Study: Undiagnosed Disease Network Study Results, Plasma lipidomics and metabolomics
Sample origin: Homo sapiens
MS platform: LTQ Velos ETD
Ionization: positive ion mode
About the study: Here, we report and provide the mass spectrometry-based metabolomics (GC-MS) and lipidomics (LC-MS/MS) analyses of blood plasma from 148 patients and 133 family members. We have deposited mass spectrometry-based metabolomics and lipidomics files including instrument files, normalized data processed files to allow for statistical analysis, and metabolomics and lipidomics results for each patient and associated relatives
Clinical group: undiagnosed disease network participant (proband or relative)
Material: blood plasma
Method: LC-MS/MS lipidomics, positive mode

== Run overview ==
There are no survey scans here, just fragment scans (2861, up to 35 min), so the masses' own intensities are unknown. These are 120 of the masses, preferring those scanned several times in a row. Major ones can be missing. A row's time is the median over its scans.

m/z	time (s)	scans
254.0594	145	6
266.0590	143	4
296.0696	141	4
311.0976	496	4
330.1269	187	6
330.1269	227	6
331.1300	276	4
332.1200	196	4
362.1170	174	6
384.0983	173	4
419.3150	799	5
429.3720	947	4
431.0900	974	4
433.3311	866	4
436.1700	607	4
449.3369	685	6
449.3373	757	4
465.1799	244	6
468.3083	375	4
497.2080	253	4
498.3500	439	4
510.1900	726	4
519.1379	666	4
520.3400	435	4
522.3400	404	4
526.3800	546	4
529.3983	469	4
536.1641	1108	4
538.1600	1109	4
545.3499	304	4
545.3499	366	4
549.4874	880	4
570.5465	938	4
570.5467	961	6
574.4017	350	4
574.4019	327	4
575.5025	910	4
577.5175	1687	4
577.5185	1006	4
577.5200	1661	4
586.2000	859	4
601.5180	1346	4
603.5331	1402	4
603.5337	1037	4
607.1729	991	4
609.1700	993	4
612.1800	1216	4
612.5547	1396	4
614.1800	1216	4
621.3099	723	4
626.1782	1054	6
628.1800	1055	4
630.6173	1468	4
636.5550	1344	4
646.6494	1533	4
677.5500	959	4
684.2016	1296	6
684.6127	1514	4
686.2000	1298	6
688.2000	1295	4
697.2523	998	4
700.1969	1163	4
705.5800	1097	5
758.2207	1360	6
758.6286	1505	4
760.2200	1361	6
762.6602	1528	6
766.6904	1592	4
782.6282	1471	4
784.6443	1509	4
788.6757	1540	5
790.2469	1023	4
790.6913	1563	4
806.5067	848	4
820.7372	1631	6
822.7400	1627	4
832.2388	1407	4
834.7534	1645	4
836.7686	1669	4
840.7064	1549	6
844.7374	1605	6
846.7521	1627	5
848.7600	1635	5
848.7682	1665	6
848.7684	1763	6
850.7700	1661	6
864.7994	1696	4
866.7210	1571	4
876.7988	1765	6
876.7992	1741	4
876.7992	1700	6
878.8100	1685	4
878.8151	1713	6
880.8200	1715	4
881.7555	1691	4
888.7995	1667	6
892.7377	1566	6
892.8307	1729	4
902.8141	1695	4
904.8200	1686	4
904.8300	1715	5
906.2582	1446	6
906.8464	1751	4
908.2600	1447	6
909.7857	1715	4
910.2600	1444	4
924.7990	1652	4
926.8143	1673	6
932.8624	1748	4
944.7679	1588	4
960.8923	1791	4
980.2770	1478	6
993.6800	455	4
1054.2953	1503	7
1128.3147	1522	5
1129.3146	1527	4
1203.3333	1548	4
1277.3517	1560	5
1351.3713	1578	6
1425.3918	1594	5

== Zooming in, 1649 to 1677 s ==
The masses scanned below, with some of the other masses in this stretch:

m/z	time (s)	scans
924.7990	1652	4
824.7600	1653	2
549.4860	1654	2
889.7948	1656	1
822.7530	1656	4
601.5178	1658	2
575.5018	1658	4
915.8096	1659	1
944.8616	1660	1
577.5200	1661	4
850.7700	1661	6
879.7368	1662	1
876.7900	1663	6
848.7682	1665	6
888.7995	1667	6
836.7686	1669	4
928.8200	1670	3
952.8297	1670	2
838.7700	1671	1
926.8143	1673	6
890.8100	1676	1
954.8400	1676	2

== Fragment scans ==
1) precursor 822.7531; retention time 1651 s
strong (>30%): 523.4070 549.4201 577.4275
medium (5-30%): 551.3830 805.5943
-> Tentative composition C51H100NO6+. A better scan would help confirm this. Some main peaks are unassigned, so the spectrum may be mixed.

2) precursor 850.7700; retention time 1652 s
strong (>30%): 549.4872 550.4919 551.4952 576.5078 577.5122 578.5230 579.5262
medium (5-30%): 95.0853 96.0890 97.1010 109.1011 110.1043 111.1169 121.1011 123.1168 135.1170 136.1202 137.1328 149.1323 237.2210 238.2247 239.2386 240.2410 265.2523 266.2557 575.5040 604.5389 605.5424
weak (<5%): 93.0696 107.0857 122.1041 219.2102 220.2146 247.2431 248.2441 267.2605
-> Tentative composition C53H102NO6+. What was isolated is the M+2 isotope of that ion.

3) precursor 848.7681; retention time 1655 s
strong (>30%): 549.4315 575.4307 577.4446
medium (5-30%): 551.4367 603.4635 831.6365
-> Ion formula C53H102NO6+; adduct and structure open. A better scan would help confirm this. Some main peaks are unassigned, so the spectrum may be mixed.

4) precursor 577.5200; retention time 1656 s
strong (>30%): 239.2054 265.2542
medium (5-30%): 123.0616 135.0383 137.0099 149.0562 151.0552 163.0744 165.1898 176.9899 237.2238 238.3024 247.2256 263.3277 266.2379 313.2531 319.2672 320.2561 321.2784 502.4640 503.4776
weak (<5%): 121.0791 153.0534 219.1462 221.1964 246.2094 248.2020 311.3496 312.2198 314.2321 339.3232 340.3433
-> Ion formula C37H69O4+; adduct and structure open. A better scan would help confirm this.

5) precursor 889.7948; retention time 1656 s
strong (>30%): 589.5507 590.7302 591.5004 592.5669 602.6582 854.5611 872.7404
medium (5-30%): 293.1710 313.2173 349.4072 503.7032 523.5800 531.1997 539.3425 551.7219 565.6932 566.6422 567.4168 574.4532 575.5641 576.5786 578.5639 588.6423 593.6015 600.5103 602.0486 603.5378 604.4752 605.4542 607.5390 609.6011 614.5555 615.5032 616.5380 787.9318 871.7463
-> Tentative composition C55H105N2O6+. This ion alone may not settle the call.

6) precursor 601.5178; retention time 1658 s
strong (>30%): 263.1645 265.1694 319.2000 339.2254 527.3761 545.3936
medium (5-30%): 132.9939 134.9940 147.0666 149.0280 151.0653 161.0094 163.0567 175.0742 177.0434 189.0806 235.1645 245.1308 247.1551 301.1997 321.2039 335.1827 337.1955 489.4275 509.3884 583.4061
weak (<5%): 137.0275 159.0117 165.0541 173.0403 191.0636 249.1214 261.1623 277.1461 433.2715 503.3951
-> Tentative composition C39H69O4+. A better scan would help confirm this. Some main peaks are unassigned, so the spectrum may be mixed.

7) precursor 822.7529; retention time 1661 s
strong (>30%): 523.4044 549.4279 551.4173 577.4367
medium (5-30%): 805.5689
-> Ion formula C51H100NO6+; adduct and structure open. A better scan would help confirm this. Some main peaks are unassigned, so the spectrum may be mixed.

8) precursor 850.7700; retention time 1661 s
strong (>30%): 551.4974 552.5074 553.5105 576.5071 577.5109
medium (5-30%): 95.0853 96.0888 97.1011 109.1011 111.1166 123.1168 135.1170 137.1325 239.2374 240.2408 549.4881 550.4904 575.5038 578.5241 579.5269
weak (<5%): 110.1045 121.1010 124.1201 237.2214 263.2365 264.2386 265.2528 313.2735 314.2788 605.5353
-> Tentative composition C53H102NO6+. What was isolated is the M+2 isotope of that ion.

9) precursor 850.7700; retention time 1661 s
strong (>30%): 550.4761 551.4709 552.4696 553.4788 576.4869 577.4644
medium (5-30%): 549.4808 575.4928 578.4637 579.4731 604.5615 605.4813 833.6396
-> Tentative composition C53H102NO6+. What was isolated is the M+2 isotope of that ion.

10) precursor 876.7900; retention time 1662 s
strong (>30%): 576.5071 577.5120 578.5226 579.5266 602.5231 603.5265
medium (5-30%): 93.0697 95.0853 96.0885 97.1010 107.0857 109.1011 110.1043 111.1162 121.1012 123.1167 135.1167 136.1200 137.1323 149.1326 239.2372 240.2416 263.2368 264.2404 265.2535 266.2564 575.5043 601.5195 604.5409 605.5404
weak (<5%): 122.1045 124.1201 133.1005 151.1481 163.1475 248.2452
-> Tentative composition C55H104NO6+. What was isolated is the M+2 isotope of that ion.

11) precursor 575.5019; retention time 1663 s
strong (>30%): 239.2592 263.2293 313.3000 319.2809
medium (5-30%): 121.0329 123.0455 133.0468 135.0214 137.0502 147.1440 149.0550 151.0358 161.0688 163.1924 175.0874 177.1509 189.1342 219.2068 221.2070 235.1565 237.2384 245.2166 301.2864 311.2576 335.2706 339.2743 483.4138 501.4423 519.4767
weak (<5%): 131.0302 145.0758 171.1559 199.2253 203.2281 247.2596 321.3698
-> Ion formula C37H67O4+; adduct and structure open. A better scan would help confirm this. Some main peaks are unassigned, so the spectrum may be mixed.

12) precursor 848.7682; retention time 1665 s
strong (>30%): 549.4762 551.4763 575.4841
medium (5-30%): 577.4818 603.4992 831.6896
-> Ion formula C53H102NO6+; adduct and structure open. A better scan would help confirm this. Some main peaks are unassigned, so the spectrum may be mixed.

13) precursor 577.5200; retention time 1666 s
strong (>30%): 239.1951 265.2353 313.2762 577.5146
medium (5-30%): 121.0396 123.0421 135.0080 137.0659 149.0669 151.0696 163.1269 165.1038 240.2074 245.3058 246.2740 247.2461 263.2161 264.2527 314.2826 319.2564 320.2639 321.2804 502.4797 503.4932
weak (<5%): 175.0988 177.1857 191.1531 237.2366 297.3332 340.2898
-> Ion formula C37H69O4+; adduct and structure open. A better scan would help confirm this. Some main peaks are unassigned, so the spectrum may be mixed.

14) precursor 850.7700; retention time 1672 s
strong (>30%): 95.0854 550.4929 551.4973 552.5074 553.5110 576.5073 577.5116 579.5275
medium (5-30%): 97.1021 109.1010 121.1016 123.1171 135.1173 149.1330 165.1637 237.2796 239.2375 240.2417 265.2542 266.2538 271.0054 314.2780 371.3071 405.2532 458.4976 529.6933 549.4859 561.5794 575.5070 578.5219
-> Tentative composition C53H102NO6+. What was isolated is the M+2 isotope of that ion.

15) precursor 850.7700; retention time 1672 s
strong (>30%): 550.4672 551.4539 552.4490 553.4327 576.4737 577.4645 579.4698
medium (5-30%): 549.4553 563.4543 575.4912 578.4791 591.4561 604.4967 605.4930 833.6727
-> Tentative composition C53H102NO6+. What was isolated is the M+2 isotope of that ion.

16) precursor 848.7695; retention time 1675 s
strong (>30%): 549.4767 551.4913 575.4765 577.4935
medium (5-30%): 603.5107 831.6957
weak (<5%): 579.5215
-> Ion formula C53H102NO6+; adduct and structure open. A better scan would help confirm this. Some main peaks are unassigned, so the spectrum may be mixed.

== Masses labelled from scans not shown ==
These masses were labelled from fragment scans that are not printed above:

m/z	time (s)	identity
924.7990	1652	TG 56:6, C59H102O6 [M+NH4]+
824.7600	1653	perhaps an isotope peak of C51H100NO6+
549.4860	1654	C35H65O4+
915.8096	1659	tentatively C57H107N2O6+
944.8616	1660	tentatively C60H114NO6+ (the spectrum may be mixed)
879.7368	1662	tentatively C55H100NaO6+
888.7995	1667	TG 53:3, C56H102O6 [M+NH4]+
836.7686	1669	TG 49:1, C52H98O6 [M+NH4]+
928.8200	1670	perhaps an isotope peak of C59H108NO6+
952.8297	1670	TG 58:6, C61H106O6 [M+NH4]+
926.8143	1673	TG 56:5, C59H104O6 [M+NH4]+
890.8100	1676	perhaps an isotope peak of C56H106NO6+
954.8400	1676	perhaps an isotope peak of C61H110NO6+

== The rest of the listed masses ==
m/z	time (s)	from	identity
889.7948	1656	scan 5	tentatively C55H105N2O6+
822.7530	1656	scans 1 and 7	tentatively C51H100NO6+ (the spectrum may be mixed)
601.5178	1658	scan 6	tentatively C39H69O4+ (the spectrum may be mixed)
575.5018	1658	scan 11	probably C37H67O4+ (the spectrum may be mixed)
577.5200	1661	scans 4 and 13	probably C37H69O4+
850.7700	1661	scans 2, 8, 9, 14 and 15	perhaps an isotope peak of C53H102NO6+
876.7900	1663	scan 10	perhaps an isotope peak of C55H104NO6+
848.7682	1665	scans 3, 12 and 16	probably C53H102NO6+ (the spectrum may be mixed)
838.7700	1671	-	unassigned